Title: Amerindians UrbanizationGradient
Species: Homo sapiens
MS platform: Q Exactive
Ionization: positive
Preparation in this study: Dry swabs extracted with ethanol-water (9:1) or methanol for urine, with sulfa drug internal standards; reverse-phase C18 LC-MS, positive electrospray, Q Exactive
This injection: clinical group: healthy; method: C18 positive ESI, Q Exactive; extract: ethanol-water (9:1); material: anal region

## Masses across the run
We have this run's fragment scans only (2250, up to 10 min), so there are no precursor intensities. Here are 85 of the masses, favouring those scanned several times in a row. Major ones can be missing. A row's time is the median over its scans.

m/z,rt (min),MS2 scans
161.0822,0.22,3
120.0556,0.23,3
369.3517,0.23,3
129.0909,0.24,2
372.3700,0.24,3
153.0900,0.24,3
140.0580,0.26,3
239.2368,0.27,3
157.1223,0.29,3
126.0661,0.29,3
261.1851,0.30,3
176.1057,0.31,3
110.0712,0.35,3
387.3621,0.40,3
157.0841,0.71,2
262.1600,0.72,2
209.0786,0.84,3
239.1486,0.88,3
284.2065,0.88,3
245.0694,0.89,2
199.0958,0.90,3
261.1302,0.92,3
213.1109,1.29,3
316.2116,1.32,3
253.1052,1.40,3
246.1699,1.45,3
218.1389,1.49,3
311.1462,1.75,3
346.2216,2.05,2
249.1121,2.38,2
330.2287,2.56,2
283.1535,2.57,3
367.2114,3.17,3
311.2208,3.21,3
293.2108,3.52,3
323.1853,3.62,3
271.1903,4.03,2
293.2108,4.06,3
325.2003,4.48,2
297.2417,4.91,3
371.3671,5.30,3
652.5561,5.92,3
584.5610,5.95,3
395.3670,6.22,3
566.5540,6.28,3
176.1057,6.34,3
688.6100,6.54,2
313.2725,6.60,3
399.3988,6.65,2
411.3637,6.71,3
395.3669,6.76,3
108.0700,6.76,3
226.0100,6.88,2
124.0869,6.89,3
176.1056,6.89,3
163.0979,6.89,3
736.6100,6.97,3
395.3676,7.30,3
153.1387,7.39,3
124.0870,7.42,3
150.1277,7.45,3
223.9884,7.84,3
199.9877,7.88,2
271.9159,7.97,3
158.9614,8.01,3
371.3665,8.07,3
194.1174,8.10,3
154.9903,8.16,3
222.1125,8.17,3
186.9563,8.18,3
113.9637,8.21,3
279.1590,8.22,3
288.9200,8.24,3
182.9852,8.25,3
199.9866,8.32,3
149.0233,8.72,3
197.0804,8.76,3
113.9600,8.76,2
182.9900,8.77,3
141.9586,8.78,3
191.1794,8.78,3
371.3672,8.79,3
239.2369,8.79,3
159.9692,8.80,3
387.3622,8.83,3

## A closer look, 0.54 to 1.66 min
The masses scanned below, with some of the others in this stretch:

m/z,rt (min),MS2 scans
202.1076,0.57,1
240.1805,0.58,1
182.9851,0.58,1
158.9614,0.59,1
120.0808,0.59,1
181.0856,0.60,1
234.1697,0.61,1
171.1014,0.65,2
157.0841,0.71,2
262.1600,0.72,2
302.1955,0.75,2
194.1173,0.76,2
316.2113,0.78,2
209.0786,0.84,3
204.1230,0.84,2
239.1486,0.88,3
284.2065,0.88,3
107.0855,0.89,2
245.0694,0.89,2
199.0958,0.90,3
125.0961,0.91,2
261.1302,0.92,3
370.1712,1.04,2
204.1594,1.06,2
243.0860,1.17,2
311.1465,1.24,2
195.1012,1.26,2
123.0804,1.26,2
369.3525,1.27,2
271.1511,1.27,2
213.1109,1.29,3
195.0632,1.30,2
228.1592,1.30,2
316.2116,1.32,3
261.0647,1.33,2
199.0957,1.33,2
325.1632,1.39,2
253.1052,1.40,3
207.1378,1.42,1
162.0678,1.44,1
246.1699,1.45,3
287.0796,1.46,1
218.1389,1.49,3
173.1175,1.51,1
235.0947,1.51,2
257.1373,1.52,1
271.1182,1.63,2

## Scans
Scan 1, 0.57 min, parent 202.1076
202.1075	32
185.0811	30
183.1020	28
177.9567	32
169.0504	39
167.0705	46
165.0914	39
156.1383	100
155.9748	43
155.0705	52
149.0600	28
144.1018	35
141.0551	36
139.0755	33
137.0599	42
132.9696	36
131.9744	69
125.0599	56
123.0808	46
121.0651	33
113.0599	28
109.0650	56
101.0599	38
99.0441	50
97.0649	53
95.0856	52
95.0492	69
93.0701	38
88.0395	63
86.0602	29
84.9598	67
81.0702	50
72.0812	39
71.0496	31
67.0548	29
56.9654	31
Ion formula probably C9H16NO4+.
Peak assignments: m/z 67.0548 C5H7+ (C4H9NO4 lost); m/z 71.0496 C4H7O+ (C5H9NO3 lost); m/z 81.0702 C6H9+ (C3H7NO4 lost); m/z 93.0701 C7H9+ (C2H7NO4 lost); m/z 95.0492 C6H7O+ (C3H9NO3 lost); m/z 95.0856 C7H11+ (C2H5NO4 lost); m/z 97.0649 C6H9O+ (C3H7NO3 lost); m/z 99.0441 C5H7O2+ (C4H9NO2 lost); m/z 101.0599 C5H9O2+ (C4H7NO2 lost); m/z 109.0650 C7H9O+ (C2H7NO3 lost); m/z 113.0599 C6H9O2+ (C3H7NO2 lost); m/z 121.0651 C8H9O+; m/z 125.0599 C7H9O2+ (C2H7NO2 lost); m/z 137.0599 C8H9O2+; m/z 139.0755 C8H11O2+ (CH5NO2 lost); m/z 141.0551 C7H9O3+ (C2H7NO lost); m/z 149.0600 C9H9O2+ (2 H2O + NH3 lost); m/z 155.0705 C8H11O3+ (CH5NO lost); m/z 167.0705 C9H11O3+ (H2O + NH3 lost); m/z 185.0811 C9H13O4+ (NH3 lost); m/z 202.1075 precursor

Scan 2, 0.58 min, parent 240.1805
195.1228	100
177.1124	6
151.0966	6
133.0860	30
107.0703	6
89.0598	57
[M+NH4]+ of C10H22O5, probably 3,6,9,12-Tetraoxatetradecan-1-ol, CCOCCOCCOCCOCCO. Likely class: Organooxygen compounds.
Chance of each structure for C10H22O5 [M+NH4]+: 72% 3,6,9,12-Tetraoxatetradecan-1-ol, CCOCCOCCOCCOCCO; 28% other
Peak assignments: m/z 89.0598 C4H9O2+; m/z 107.0703 C4H11O3+ from *OCCOCCO; m/z 151.0966 C6H15O4+ from *OCCOCCOCCO; m/z 177.1124 C8H17O4+; m/z 195.1228 C8H19O5+ (C2H7N lost)

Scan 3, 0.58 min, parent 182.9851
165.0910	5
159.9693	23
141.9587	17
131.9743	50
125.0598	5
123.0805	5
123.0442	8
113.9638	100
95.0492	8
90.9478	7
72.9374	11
Probably not a sample metabolite as such: iron adduct ion, FeC5H7N2O2+. A better scan would help confirm this.

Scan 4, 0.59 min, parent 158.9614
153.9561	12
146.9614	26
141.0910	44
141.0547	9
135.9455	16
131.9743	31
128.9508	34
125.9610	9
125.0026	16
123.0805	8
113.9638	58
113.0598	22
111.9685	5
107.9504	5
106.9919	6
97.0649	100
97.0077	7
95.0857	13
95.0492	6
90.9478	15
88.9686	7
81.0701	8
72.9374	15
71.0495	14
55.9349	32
Likely salt cluster ion.

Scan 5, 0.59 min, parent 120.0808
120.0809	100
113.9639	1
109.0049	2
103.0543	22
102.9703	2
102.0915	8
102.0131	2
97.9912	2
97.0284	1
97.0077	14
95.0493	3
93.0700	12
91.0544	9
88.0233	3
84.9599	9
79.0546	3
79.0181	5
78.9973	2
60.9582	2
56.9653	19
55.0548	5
Composition C8H10N+; not identified further.

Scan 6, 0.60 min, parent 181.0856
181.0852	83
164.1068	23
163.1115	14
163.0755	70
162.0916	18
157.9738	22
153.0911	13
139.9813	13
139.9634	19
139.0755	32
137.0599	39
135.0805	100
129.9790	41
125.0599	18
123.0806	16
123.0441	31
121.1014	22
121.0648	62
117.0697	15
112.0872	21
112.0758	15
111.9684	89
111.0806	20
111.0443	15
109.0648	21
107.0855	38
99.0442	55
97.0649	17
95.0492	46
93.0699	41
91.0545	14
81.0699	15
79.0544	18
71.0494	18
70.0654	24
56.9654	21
Mass differences fit H2O to 163.0755, CH2O2 to 135.0805, C2H4O2 to 121.0648, C2H2O3 to 107.0855. Small ions: 117.0697 C9H9+, 107.0855 C8H11+, 93.0699 C7H9+, 91.0545 C7H7+, 81.0699 C6H9+, 79.0544 C6H7+, 70.0654 C4H8N+. Often a marker: 70.0654 (proline immonium); isomers are possible.

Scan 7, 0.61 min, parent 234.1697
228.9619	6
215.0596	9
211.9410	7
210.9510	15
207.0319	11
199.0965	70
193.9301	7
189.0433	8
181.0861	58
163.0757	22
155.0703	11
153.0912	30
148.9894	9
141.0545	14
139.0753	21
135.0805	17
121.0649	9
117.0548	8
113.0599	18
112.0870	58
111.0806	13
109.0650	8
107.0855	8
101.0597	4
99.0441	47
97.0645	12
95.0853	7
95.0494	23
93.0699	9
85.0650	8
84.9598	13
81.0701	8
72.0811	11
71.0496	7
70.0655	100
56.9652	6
Ion formula probably C11H24NO4+. A better scan would help confirm this.
Peak assignments: m/z 71.0496 C4H7O+ (C7H17NO3 lost); m/z 81.0701 C6H9+; m/z 85.0650 C5H9O+ (C6H15NO3 lost); m/z 93.0699 C7H9+; m/z 95.0494 C6H7O+; m/z 95.0853 C7H11+; m/z 97.0645 C6H9O+; m/z 99.0441 C5H7O2+; m/z 101.0597 C5H9O2+ (C6H15NO2 lost); m/z 107.0855 C8H11+; m/z 109.0650 C7H9O+; m/z 111.0806 C7H11O+; m/z 113.0599 C6H9O2+; m/z 117.0548 C5H9O3+ (C6H15NO lost); m/z 121.0649 C8H9O+; m/z 135.0805 C9H11O+; m/z 139.0753 C8H11O2+; m/z 153.0912 C9H13O2+

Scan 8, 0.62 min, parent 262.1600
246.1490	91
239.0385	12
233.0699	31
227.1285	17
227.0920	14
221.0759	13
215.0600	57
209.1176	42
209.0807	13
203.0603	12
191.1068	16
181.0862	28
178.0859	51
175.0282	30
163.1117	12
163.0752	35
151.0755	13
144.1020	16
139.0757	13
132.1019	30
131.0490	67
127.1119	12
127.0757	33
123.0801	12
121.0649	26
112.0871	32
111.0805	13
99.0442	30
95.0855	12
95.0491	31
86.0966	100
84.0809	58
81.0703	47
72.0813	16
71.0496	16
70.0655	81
Small ions: 95.0855 C7H11+, 86.0966 C5H12N+, 84.0809 C5H10N+, 81.0703 C6H9+, 72.0813 C4H10N+, 71.0496 C4H7O+, 70.0655 C4H8N+. Often a marker: 86.0966 (leucine or isoleucine immonium), 84.0809 (lysine or pipecolate immonium), 70.0655 (proline immonium); isomers are possible.

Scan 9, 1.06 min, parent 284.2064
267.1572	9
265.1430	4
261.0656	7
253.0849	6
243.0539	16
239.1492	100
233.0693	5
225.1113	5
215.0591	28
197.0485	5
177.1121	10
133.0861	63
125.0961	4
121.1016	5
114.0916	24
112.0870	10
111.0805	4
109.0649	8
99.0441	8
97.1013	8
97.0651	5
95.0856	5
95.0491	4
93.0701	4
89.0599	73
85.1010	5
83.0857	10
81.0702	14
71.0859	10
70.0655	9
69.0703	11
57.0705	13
Composition C12H30NO6+; not identified further. Likely class: Organooxygen compounds.
Peak assignments: m/z 57.0705 C4H9+; m/z 69.0703 C5H9+; m/z 71.0859 C5H11+; m/z 81.0702 C6H9+; m/z 83.0857 C6H11+; m/z 85.1010 C6H13+; m/z 89.0599 C4H9O2+; m/z 93.0701 C7H9+; m/z 95.0491 C6H7O+; m/z 95.0856 C7H11+; m/z 97.0651 C6H9O+; m/z 97.1013 C7H13+; m/z 99.0441 C5H7O2+; m/z 109.0649 C7H9O+; m/z 111.0805 C7H11O+; m/z 239.1492 C10H23O6+ (C2H7N lost)

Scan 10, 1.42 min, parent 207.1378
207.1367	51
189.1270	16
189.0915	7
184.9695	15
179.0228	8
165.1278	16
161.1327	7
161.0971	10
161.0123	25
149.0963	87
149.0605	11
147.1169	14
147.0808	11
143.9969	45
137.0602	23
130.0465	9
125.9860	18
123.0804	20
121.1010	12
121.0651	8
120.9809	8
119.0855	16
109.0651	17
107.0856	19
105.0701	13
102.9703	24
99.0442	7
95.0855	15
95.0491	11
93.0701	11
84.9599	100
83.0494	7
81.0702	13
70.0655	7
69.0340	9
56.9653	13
Composition C13H19O2+; not identified further.
Peak assignments: m/z 69.0340 C4H5O+ (C9H14O lost); m/z 81.0702 C6H9+ (C7H10O2 lost); m/z 83.0494 C5H7O+ (C8H12O lost); m/z 93.0701 C7H9+ (C6H10O2 lost); m/z 95.0491 C6H7O+ (C7H12O lost); m/z 95.0855 C7H11+ (C6H8O2 lost); m/z 99.0442 C5H7O2+ (C8H12 lost); m/z 105.0701 C8H9+ (C5H10O2 lost); m/z 107.0856 C8H11+ (C5H8O2 lost); m/z 109.0651 C7H9O+ (C6H10O lost); m/z 119.0855 C9H11+ (C4H8O2 lost); m/z 121.0651 C8H9O+ (C5H10O lost); m/z 137.0602 C8H9O2+ (C5H10 lost); m/z 147.0808 C10H11O+ (C3H8O lost); m/z 147.1169 C11H15+ (C2H4O2 lost); m/z 149.0605 C9H9O2+ (C4H10 lost); m/z 149.0963 C10H13O+ (C3H6O lost); m/z 161.0971 C11H13O+ (C2H6O lost); m/z 161.1327 C12H17+ (CH2O2 lost); m/z 165.1278 C11H17O+ (C2H2O lost); m/z 189.1270 C13H17O+ (H2O lost); m/z 207.1367 precursor

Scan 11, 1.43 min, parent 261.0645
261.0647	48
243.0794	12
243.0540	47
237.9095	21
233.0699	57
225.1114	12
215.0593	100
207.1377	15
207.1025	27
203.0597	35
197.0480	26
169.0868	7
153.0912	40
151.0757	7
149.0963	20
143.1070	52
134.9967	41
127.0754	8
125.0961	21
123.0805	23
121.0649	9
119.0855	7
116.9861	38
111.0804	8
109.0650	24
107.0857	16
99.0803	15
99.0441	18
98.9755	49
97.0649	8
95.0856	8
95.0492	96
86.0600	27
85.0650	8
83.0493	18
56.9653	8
Likely metal adduct ion.

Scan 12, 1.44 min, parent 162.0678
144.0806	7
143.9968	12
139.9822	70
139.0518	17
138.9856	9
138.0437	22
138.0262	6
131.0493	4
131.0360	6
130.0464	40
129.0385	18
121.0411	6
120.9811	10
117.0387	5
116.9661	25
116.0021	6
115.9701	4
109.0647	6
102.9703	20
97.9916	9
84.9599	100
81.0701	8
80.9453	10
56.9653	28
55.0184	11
Small ions: 81.0701 C6H9+, 55.0184 C3H3O+.

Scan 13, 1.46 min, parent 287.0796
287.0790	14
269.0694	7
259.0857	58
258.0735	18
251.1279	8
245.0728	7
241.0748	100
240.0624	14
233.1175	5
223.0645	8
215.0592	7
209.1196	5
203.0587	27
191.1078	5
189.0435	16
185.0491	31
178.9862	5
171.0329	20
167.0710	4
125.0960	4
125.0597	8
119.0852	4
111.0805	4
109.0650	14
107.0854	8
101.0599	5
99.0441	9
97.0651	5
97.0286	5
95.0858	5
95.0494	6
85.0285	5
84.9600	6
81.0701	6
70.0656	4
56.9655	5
Likely metal adduct ion.

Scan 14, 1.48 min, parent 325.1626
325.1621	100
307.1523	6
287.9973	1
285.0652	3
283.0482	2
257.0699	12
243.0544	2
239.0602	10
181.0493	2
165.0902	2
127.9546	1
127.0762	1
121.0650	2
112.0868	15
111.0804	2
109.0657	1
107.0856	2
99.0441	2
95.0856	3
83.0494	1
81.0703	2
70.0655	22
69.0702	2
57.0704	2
Mass differences fit H2O to 307.1523. Small ions: 127.0762 C7H11O2+, 109.0657 C7H9O+, 107.0856 C8H11+, 95.0856 C7H11+, 81.0703 C6H9+, 70.0655 C4H8N+, 69.0702 C5H9+, 57.0704 C4H9+. Often a marker: 70.0655 (proline immonium); isomers are possible.

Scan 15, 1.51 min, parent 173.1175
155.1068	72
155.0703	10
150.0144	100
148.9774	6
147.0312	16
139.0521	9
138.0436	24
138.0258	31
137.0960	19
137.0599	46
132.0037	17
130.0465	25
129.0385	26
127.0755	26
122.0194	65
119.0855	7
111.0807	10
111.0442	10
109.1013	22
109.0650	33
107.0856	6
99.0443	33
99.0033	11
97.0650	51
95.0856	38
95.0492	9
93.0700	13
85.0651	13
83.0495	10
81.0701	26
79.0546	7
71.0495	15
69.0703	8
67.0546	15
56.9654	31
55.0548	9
Likely formula C9H16O3 ([M+H]+, ion C9H17O3+).
Peak assignments: m/z 55.0548 C4H7+ (C5H10O3 lost); m/z 67.0546 C5H7+ (C4H10O3 lost); m/z 69.0703 C5H9+ (C4H8O3 lost); m/z 71.0495 C4H7O+ (C5H10O2 lost); m/z 79.0546 C6H7+; m/z 81.0701 C6H9+ (C3H8O3 lost); m/z 83.0495 C5H7O+ (C4H10O2 lost); m/z 85.0651 C5H9O+ (C4H8O2 lost); m/z 93.0700 C7H9+; m/z 95.0492 C6H7O+; m/z 95.0856 C7H11+ (C2H6O3 lost); m/z 97.0650 C6H9O+ (C3H8O2 lost); m/z 99.0443 C5H7O2+ (C4H10O lost); m/z 107.0856 C8H11+; m/z 109.0650 C7H9O+; m/z 109.1013 C8H13+ (CH2O2 + H2O lost); m/z 111.0442 C6H7O2+; m/z 111.0807 C7H11O+ (C2H6O2 lost); m/z 119.0855 C9H11+ (3 H2O lost); m/z 127.0755 C7H11O2+ (C2H6O lost); m/z 137.0960 C9H13O+ (2 H2O lost); m/z 155.1068 C9H15O2+ (H2O lost)

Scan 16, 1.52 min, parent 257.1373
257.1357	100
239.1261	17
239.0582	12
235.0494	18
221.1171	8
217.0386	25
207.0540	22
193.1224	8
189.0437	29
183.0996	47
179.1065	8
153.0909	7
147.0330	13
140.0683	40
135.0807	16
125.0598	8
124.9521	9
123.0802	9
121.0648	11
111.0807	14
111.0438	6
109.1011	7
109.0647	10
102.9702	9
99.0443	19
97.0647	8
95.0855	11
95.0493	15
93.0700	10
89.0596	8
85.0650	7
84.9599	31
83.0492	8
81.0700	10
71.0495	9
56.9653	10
Mass differences fit H2O to 239.1261, CH2O2 + H2O to 193.1224, C6H10O4 to 111.0807, C6H10O5 to 95.0855. Small ions: 109.1011 C8H13+, 95.0855 C7H11+, 93.0700 C7H9+, 89.0596 C4H9O2+, 81.0700 C6H9+, 71.0495 C4H7O+. Often a marker: 89.0596 (polyethylene glycol unit); isomers are possible.

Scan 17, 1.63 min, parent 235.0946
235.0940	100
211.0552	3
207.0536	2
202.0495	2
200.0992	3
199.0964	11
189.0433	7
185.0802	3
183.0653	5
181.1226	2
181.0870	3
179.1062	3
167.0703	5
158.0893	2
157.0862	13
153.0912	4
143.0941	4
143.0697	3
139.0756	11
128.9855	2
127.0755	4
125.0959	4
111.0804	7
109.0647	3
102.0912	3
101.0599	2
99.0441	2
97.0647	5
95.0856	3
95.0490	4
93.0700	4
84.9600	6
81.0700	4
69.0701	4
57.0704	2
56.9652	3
Ion formula probably C11H16NaO4+.
Peak assignments: m/z 57.0704 C4H9+ (C7H7NaO4 lost); m/z 69.0701 C5H9+ (C6H7NaO4 lost); m/z 81.0700 C6H9+ (C5H7NaO4 lost); m/z 93.0700 C7H9+ (C4H7NaO4 lost); m/z 95.0490 C6H7O+ (C5H9NaO3 lost); m/z 95.0856 C7H11+ (C4H5NaO4 lost); m/z 97.0647 C6H9O+ (C5H7NaO3 lost); m/z 99.0441 C5H7O2+ (C6H9NaO2 lost); m/z 101.0599 C5H9O2+ (C6H7NaO2 lost); m/z 109.0647 C7H9O+ (C4H7NaO3 lost); m/z 111.0804 C7H11O+ (C4H5NaO3 lost); m/z 127.0755 C7H11O2+ (C4H5NaO2 lost); m/z 139.0756 C8H11O2+ (C3H5NaO2 lost); m/z 143.0697 C7H11O3+ (C4H5NaO lost); m/z 153.0912 C9H13O2+ (C2H3NaO2 lost); m/z 157.0862 C8H13O3+ (C3H3NaO lost); m/z 167.0703 C9H11O3+ (C2H5NaO lost); m/z 181.0870 C10H13O3+ (CH3NaO lost); m/z 183.0653 C9H11O4+ (C2H5Na lost); m/z 185.0802 C9H13O4+ (C2H3Na lost); m/z 199.0964 C10H15O4+ (CHNa lost); m/z 235.0940 precursor

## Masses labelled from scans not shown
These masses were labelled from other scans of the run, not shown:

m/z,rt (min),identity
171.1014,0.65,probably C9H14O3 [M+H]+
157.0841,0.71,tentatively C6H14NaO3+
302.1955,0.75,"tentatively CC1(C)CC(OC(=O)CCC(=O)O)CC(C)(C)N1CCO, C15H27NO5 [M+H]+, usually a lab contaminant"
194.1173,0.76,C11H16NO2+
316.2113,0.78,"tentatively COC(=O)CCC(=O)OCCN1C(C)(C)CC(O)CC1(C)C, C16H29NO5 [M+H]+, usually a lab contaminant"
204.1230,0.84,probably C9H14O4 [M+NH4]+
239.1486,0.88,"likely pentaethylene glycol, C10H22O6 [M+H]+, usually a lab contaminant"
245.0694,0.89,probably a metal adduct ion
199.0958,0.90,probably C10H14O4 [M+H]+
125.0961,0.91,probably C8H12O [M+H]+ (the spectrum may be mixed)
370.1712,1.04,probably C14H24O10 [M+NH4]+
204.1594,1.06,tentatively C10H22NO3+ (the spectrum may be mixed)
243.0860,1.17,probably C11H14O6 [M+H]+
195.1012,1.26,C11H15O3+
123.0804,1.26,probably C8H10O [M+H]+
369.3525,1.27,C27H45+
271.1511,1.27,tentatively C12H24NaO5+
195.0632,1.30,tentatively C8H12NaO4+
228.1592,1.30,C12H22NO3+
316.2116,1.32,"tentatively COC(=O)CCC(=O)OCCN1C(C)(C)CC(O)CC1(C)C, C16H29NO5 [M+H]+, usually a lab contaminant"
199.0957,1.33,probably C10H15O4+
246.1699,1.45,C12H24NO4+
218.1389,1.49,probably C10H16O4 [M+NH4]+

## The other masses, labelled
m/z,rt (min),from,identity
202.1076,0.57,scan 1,tentatively C9H16NO4+
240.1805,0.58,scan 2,"likely 3,6,9,12-Tetraoxatetradecan-1-ol, C10H22O5 [M+NH4]+, usually a lab contaminant"
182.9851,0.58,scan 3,probably an iron adduct ion
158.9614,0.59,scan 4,probably a salt cluster ion
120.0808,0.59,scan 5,probably C8H10N+
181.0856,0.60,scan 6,no label
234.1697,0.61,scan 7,tentatively C11H24NO4+
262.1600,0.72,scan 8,no label
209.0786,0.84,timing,probably [M+Na]+ of the molecule that gives 204.1230 (C9H14O4)
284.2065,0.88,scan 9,C12H30NO6+
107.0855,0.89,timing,probably [M+H-H2O]+ of the molecule that gives 125.0961 (C8H12O)
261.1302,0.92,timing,"probably [M+Na]+ of the molecule that gives 239.1486 (likely pentaethylene glycol), usually a lab contaminant"
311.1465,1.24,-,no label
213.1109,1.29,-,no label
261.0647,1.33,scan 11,probably a metal adduct ion
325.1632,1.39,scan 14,no label
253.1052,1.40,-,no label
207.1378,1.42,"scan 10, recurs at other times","C13H19O2+ (perhaps background, or a peak's tail)"
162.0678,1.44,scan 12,no label
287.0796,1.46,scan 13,probably a metal adduct ion
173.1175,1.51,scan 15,probably C9H16O3 [M+H]+
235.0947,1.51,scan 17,tentatively C11H16NaO4+
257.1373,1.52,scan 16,no label
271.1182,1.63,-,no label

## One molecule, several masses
- At 0.84 min, 2 masses probably come from one molecule, C9H14O4: 204.1230 [M+NH4]+ and 209.0786 [M+Na]+.
- At 0.88 min, 2 masses probably come from one molecule, likely pentaethylene glycol (C10H22O6), usually a lab contaminant: 239.1486 [M+H]+ and 261.1302 [M+Na]+.
- At 0.91 min, 2 masses probably come from one molecule, C8H12O: 125.0961 [M+H]+ and 107.0855 [M+H-H2O]+.